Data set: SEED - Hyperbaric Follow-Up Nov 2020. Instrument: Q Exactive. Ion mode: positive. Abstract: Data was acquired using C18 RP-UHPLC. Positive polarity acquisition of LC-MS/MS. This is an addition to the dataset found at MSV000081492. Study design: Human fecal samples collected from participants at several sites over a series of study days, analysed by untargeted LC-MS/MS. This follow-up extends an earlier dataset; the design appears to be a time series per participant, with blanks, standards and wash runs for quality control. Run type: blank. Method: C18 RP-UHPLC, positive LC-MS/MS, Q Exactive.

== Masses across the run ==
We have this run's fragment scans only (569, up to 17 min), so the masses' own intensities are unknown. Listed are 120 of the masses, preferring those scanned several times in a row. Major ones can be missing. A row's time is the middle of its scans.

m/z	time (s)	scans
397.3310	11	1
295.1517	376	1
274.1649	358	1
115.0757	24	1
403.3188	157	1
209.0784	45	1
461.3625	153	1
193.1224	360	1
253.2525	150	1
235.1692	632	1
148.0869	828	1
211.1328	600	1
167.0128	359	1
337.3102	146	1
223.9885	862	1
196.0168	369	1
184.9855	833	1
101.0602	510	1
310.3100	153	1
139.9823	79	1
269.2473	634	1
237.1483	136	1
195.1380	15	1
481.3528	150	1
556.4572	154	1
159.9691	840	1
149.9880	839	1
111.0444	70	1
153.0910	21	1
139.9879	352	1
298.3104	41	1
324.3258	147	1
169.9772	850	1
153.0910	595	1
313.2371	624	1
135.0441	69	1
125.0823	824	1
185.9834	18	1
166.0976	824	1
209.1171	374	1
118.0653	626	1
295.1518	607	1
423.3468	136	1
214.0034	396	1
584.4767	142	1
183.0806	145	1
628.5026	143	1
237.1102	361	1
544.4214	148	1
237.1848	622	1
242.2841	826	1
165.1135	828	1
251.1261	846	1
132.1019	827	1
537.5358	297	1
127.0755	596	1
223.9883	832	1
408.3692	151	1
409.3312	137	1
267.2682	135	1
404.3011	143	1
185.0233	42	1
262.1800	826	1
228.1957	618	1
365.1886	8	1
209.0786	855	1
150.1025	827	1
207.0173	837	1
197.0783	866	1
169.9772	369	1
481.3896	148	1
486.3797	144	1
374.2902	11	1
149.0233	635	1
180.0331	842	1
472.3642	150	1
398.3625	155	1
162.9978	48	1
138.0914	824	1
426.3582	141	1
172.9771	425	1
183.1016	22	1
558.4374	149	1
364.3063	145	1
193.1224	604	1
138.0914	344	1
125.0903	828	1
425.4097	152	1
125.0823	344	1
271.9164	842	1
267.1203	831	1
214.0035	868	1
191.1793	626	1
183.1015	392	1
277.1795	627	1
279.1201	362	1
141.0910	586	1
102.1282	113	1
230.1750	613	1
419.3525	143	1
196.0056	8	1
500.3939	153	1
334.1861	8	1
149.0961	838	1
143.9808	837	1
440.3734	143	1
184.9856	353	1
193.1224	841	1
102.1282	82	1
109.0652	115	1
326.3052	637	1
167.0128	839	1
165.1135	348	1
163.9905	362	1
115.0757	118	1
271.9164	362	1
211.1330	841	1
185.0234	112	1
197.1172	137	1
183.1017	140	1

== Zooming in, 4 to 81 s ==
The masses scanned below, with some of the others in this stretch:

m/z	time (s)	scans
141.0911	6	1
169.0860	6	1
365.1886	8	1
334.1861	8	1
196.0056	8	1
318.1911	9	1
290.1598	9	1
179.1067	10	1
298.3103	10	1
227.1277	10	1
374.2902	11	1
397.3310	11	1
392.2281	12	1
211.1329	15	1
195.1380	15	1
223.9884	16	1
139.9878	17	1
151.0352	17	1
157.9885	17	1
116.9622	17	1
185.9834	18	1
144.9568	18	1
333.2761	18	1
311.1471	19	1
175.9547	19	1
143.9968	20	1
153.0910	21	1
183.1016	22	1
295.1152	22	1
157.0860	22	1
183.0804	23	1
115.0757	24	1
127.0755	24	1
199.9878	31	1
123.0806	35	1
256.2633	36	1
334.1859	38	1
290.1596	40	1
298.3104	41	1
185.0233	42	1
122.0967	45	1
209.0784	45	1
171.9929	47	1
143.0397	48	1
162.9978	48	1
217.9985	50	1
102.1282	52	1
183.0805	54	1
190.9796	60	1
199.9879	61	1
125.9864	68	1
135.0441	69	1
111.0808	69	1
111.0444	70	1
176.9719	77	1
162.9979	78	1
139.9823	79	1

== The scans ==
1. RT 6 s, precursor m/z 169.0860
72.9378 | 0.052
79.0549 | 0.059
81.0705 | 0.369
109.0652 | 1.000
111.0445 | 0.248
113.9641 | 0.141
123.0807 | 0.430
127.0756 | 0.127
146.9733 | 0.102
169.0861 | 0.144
The ion is C9H13O3+.
Fragment ions:
79.0549 = C6H7+ (loss of C3H6O3)
81.0705 = C6H9+ (loss of C3H4O3)
109.0652 = C7H9O+ (loss of C2H4O2)
111.0445 = C6H7O2+ (loss of C3H6O)
127.0756 = C7H11O2+ (loss of C2H2O)
169.0861 = precursor

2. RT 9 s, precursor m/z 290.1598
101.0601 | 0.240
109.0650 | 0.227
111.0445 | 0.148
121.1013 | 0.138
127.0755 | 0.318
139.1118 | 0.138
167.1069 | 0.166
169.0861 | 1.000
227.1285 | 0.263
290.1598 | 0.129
The ion is C13H24NO6+.
Fragment ions:
101.0601 = C5H9O2+
109.0650 = C7H9O+
111.0445 = C6H7O2+
121.1013 = C9H13+
127.0755 = C7H11O2+
139.1118 = C9H15O+
167.1069 = C10H15O2+
169.0861 = C9H13O3+
227.1285 = C12H19O4+ (loss of CH5NO2)
290.1598 = precursor

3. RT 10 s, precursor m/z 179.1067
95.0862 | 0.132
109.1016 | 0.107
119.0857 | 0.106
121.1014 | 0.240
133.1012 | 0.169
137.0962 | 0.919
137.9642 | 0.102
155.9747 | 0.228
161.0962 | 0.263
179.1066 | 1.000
The ion is C11H15O2+.
Fragment ions:
95.0862 = C7H11+ (loss of C4H4O2)
109.1016 = C8H13+ (loss of C3H2O2)
119.0857 = C9H11+ (loss of C2H4O2)
121.1014 = C9H13+ (loss of C2H2O2)
133.1012 = C10H13+ (loss of CH2O2)
137.0962 = C9H13O+ (loss of C2H2O)
161.0962 = C11H13O+ (loss of H2O)
179.1066 = precursor

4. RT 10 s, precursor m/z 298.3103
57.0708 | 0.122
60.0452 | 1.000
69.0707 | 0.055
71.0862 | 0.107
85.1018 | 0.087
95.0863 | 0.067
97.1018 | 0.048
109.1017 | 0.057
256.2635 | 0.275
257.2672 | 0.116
C19H40NO+; most likely C19H39NO as [M+H]+. No structure assigned.
Structure candidates for C19H39NO [M+H]+, most likely first:
N-heptadecan-2-ylacetamide, CCCCCCCCCCCCCCCC(C)NC(C)=O, p=5%
N-heptadecylacetamide, CCCCCCCCCCCCCCCCCNC(C)=O, p=5%
something else, p=90%
Fragment ions:
57.0708 = C4H9+
60.0452 = C2H6NO+
69.0707 = C5H9+
71.0862 = C5H11+
85.1018 = C6H13+
95.0863 = C7H11+
97.1018 = C7H13+
109.1017 = C8H13+
256.2635 = C16H34NO+ (loss of C3H6)

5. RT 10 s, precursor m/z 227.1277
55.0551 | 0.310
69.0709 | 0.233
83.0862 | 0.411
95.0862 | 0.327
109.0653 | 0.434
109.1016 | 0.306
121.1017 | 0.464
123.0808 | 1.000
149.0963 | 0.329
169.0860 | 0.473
The ion is C12H19O4+.
Fragment ions:
55.0551 = C4H7+
69.0709 = C5H9+
83.0862 = C6H11+
95.0862 = C7H11+
109.0653 = C7H9O+
109.1016 = C8H13+
121.1017 = C9H13+
149.0963 = C10H13O+ (loss of C2H6O3)
169.0860 = C9H13O3+ (loss of C3H6O)

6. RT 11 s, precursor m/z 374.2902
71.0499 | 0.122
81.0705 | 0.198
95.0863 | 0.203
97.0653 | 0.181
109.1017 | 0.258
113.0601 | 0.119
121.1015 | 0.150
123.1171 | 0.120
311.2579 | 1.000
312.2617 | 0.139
The ion is C20H40NO5+.
Fragment ions:
71.0499 = C4H7O+
81.0705 = C6H9+
95.0863 = C7H11+
97.0653 = C6H9O+
109.1017 = C8H13+
113.0601 = C6H9O2+
121.1015 = C9H13+
123.1171 = C9H15+
311.2579 = C19H35O3+ (loss of CH5NO2)

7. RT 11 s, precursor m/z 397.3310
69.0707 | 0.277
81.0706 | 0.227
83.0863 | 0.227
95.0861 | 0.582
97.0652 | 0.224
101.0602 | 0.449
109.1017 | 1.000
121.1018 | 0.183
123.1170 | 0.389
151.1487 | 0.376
C24H45O4+; most likely C24H44O4 as [M+H]+. No structure assigned.
Fragment ions:
69.0707 = C5H9+
81.0706 = C6H9+
83.0863 = C6H11+
95.0861 = C7H11+
97.0652 = C6H9O+
101.0602 = C5H9O2+
109.1017 = C8H13+
121.1018 = C9H13+
123.1170 = C9H15+
151.1487 = C11H19+

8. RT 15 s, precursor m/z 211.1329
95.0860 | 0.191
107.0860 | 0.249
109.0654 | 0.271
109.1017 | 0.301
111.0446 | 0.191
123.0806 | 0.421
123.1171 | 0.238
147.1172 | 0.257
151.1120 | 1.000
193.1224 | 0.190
C12H19O3+; most likely C12H18O3 as [M+H]+. No structure assigned.
Structure candidates for C12H18O3 [M+H]+, most likely first:
Jasmonic acid, CCC=CCC1C(=O)CCC1CC(=O)O, p=12%
something else, p=88%
Fragment ions:
95.0860 = C7H11+
107.0860 = C8H11+
109.0654 = C7H9O+
109.1017 = C8H13+
111.0446 = C6H7O2+
123.1171 = C9H15+ (loss of C3H4O3)
147.1172 = C11H15+ (loss of CH2O2 + H2O)
151.1120 = C10H15O+ (loss of C2H4O2)
193.1224 = C12H17O2+ (loss of H2O)

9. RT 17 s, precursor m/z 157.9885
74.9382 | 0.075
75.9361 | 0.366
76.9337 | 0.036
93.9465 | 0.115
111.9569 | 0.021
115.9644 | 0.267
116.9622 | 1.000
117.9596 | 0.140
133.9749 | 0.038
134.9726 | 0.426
Reads as inorganic or metal-containing ion.

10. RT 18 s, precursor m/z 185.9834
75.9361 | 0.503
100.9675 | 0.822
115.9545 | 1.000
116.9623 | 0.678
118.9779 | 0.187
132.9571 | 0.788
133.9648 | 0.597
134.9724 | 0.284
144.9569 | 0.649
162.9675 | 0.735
Reads as inorganic or metal-containing ion.

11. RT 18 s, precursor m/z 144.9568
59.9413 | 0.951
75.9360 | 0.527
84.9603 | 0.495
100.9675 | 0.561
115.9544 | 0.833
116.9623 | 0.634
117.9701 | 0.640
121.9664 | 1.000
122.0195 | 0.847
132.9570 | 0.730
Mass differences fit CO to 116.9623, CO2 to 100.9675. No formula scored well. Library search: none.

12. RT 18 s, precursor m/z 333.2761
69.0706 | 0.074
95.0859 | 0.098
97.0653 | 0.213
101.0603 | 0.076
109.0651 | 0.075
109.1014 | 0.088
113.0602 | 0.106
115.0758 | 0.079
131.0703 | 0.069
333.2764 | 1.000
Fragments with one fitting formula: 131.0703 C6H11O3+, 115.0758 C6H11O2+, 113.0602 C6H9O2+, 109.1014 C8H13+, 109.0651 C7H9O+, 101.0603 C5H9O2+, 97.0653 C6H9O+, 95.0859 C7H11+. No formula scored well. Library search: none.

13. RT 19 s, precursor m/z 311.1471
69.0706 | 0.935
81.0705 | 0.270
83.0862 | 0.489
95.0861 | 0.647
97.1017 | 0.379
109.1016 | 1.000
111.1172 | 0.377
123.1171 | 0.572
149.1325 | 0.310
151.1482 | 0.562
C14H24NaO6+; most likely C14H24O6 as [M+Na]+. No structure assigned.
Fragment ions:
69.0706 = C5H9+
81.0705 = C6H9+
83.0862 = C6H11+
95.0861 = C7H11+
97.1017 = C7H13+
109.1016 = C8H13+
111.1172 = C8H15+
123.1171 = C9H15+
149.1325 = C11H17+
151.1482 = C11H19+

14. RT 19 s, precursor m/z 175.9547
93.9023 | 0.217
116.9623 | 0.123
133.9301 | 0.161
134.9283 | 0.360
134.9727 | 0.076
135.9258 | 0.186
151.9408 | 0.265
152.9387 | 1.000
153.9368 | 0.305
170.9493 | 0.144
Reads as inorganic or metal-containing ion.

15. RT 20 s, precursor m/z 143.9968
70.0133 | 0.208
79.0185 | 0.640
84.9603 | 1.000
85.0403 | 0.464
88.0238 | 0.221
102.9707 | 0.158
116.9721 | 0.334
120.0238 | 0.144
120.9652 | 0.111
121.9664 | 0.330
Fragments with one fitting formula: 79.0185 C5H3O+. No formula scored well. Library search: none.

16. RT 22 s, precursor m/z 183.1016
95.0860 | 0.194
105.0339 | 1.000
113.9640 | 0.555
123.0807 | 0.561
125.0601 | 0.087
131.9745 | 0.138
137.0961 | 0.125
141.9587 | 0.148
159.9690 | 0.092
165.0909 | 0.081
C10H15O3+; most likely C10H14O3 as [M+H]+. No structure assigned.
Fragment ions:
95.0860 = C7H11+ (loss of C3H4O3)
105.0339 = C7H5O+
125.0601 = C7H9O2+ (loss of C3H6O)
137.0961 = C9H13O+ (loss of CH2O2)
165.0909 = C10H13O2+ (loss of H2O)

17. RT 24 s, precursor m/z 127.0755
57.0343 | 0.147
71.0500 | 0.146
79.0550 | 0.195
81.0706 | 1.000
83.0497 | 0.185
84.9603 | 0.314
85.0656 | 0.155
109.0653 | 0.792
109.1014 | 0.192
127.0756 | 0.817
C7H11O2+; most likely C7H10O2 as [M+H]+. No structure assigned.
Fragment ions:
57.0343 = C3H5O+ (loss of C4H6O)
71.0500 = C4H7O+ (loss of C3H4O)
79.0550 = C6H7+ (loss of CH4O2)
81.0706 = C6H9+ (loss of CH2O2)
83.0497 = C5H7O+ (loss of C2H4O)
85.0656 = C5H9O+ (loss of C2H2O)
109.0653 = C7H9O+ (loss of H2O)
127.0756 = precursor

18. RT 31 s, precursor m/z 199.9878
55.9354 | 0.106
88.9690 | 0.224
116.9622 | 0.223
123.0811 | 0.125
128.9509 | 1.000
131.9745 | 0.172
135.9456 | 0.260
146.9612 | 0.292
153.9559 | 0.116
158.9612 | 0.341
Reads as inorganic or metal-containing ion.

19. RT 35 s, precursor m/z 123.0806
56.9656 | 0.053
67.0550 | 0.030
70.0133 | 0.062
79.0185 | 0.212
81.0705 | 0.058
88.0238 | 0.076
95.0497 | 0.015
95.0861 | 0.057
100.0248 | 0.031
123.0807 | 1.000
C8H11O+; most likely C8H10O as [M+H]+. No structure assigned.
Fragment ions:
67.0550 = C5H7+ (loss of C3H4O)
79.0185 = C5H3O+ (loss of C3H8)
81.0705 = C6H9+ (loss of C2H2O)
95.0497 = C6H7O+ (loss of C2H4)
95.0861 = C7H11+ (loss of CO)

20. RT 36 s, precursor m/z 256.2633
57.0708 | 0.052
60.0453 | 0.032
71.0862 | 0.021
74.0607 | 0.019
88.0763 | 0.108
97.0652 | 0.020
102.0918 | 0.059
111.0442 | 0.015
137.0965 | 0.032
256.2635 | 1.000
Likely Palmitamide, CCCCCCCCCCCCCCCC(N)=O or a close isomer (C16H33NO, [M+H]+).
Fragment ions:
57.0708 = C4H9+
60.0453 = C2H6NO+
71.0862 = C5H11+
74.0607 = C3H8NO+
88.0763 = C4H10NO+
97.0652 = C6H9O+
102.0918 = C5H12NO+
256.2635 = precursor

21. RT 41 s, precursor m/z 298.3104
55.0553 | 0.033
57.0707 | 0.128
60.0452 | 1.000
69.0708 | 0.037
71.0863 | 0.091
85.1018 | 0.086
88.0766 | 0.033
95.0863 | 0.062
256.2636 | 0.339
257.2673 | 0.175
C19H40NO+; most likely C19H39NO as [M+H]+. No structure assigned.
Structure candidates for C19H39NO [M+H]+, most likely first:
N-heptadecan-2-ylacetamide, CCCCCCCCCCCCCCCC(C)NC(C)=O, p=5%
N-heptadecylacetamide, CCCCCCCCCCCCCCCCCNC(C)=O, p=5%
something else, p=90%
Fragment ions:
57.0707 = C4H9+
60.0452 = C2H6NO+
71.0863 = C5H11+
85.1018 = C6H13+
95.0863 = C7H11+
256.2636 = C16H34NO+ (loss of C3H6)

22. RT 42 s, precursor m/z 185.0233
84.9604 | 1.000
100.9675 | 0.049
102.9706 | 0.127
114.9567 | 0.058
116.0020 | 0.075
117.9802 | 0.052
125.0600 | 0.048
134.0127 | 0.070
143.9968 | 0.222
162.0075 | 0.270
Reads as calcium adduct ion (CaC5H9N2O3+).

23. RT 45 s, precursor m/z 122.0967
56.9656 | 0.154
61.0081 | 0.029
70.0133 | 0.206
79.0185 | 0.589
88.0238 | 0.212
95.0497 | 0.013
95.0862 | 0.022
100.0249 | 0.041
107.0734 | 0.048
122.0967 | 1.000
Tentative composition C8H12N+. This spectrum alone may not be enough to confirm it. Much of the strong signal is not assigned to this ion.

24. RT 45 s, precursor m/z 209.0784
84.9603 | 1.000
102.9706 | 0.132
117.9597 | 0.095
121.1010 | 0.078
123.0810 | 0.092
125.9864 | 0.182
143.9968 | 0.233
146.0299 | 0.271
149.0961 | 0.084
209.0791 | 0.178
No formula scored well. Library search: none.

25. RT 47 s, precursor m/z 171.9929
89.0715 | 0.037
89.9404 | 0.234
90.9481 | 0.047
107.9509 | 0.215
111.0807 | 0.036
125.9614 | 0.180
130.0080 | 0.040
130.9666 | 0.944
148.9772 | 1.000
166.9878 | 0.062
Reads as inorganic or metal-containing ion.

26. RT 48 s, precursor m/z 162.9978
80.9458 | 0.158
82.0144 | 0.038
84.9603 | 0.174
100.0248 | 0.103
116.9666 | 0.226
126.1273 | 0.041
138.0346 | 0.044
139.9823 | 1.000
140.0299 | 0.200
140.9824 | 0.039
Reads as inorganic or metal-containing ion.

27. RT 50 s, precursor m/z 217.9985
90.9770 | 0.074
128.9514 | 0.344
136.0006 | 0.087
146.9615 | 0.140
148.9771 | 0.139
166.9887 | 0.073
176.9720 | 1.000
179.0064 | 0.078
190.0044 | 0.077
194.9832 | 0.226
Reads as inorganic or metal-containing ion.

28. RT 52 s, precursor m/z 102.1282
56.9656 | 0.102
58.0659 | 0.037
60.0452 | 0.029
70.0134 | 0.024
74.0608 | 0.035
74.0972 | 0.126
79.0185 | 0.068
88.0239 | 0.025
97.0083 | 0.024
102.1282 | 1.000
C6H16N+; most likely C6H15N as [M+H]+. No structure assigned.

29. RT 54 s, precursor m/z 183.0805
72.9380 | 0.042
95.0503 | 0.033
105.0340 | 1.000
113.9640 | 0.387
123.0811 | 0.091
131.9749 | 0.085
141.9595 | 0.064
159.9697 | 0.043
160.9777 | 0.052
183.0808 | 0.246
[M+H]+ of C13H10O; a weak lead is Benzophenone, O=C(c1ccccc1)c1ccccc1 or something close to it.
Structure candidates for C13H10O [M+H]+, most likely first:
Benzophenone, O=C(c1ccccc1)c1ccccc1, p=47%
something else, p=53%
Fragment ions:
105.0340 = C7H5O+ (loss of C6H6)
183.0808 = precursor

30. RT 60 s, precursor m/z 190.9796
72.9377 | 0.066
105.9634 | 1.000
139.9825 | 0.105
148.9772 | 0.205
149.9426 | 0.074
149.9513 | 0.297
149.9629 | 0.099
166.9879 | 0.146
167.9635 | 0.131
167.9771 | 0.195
Reads as inorganic or metal-containing ion.

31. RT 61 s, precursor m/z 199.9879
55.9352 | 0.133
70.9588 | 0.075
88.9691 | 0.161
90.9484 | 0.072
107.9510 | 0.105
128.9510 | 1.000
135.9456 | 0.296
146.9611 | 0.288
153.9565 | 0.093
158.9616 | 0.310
Reads as inorganic or metal-containing ion.

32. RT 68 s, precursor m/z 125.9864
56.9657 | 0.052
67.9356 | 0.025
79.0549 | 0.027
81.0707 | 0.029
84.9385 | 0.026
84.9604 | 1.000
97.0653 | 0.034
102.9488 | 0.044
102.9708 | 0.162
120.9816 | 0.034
Reads as calcium adduct ion (CaC3H4NO2+).

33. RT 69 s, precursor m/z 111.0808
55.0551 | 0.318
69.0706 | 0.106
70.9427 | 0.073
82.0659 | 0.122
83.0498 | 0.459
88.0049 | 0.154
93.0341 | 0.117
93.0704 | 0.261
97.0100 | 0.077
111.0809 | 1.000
C7H11O+; most likely C7H10O as [M+H]+. No structure assigned.
Fragment ions:
55.0551 = C4H7+ (loss of C3H4O)
69.0706 = C5H9+ (loss of C2H2O)
83.0498 = C5H7O+ (loss of C2H4)
93.0704 = C7H9+ (loss of H2O)
111.0809 = precursor

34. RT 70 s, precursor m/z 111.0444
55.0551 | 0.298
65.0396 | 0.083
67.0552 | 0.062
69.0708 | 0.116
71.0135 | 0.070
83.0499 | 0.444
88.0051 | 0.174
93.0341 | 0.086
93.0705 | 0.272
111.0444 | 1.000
The ion is C6H7O2+.
Fragment ions:
55.0551 = C4H7+ (loss of C2O2)
65.0396 = C5H5+ (loss of CH2O2)
67.0552 = C5H7+ (loss of CO2)
71.0135 = C3H3O2+ (loss of C3H4)
83.0499 = C5H7O+ (loss of CO)
93.0341 = C6H5O+ (loss of H2O)
111.0444 = precursor

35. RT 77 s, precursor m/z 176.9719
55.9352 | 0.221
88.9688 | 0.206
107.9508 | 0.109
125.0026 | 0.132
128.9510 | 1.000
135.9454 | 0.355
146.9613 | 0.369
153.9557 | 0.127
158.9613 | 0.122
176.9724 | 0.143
Reads as inorganic or metal-containing ion.

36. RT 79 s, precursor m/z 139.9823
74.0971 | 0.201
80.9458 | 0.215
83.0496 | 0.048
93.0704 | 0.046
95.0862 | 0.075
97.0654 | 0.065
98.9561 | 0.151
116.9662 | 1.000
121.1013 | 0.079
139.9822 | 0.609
No formula scored well. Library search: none.

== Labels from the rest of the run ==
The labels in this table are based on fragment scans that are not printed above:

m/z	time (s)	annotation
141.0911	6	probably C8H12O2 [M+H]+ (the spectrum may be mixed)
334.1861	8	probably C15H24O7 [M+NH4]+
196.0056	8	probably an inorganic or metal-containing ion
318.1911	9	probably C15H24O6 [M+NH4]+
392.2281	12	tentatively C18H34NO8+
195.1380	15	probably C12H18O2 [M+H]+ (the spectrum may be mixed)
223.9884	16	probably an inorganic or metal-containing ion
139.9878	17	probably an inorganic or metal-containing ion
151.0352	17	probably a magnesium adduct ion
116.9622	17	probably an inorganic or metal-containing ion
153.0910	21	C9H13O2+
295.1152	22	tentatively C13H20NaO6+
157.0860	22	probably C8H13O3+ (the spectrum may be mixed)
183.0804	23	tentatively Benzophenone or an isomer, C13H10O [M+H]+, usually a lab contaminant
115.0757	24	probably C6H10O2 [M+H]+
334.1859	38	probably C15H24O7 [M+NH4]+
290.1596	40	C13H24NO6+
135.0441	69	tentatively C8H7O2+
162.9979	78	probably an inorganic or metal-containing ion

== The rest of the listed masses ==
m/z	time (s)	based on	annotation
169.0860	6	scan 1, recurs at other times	C9H13O3+ (perhaps background, or a peak's tail)
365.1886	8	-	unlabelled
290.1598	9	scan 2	C13H24NO6+
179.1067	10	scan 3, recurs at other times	C11H15O2+ (perhaps background, or a peak's tail)
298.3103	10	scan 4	probably C19H39NO [M+H]+
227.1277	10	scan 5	C12H19O4+
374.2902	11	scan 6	C20H40NO5+
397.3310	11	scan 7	probably C24H44O4 [M+H]+
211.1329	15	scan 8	probably C12H18O3 [M+H]+
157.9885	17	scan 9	probably an inorganic or metal-containing ion
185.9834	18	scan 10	probably an inorganic or metal-containing ion
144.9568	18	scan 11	unlabelled
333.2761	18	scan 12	unlabelled
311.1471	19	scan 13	probably C14H24O6 [M+Na]+
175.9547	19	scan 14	probably an inorganic or metal-containing ion
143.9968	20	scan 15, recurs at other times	unlabelled (perhaps background, or a peak's tail)
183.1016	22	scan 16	probably C10H14O3 [M+H]+
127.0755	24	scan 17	probably C7H10O2 [M+H]+
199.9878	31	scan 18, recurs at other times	probably an inorganic or metal-containing ion (perhaps background, or a peak's tail)
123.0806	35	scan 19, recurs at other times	probably C8H10O [M+H]+ (perhaps background, or a peak's tail)
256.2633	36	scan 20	likely Palmitamide or an isomer, C16H33NO [M+H]+, usually a lab contaminant
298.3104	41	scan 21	probably C19H39NO [M+H]+
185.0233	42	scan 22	probably a calcium adduct ion
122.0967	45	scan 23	tentatively C8H12N+ (the spectrum may be mixed)
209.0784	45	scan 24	unlabelled
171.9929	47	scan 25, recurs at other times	probably an inorganic or metal-containing ion (perhaps background, or a peak's tail)
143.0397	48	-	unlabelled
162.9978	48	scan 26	probably an inorganic or metal-containing ion
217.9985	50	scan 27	probably an inorganic or metal-containing ion
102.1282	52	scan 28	probably C6H15N [M+H]+
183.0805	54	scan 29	tentatively Benzophenone or an isomer, C13H10O [M+H]+, usually a lab contaminant
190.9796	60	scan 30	probably an inorganic or metal-containing ion
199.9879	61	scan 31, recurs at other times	probably an inorganic or metal-containing ion (perhaps background, or a peak's tail)
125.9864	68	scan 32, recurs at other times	probably a calcium adduct ion (perhaps background, or a peak's tail)
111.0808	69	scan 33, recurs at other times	probably C7H10O [M+H]+ (perhaps background, or a peak's tail)
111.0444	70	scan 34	C6H7O2+
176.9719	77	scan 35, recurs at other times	probably an inorganic or metal-containing ion (perhaps background, or a peak's tail)
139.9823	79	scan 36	unlabelled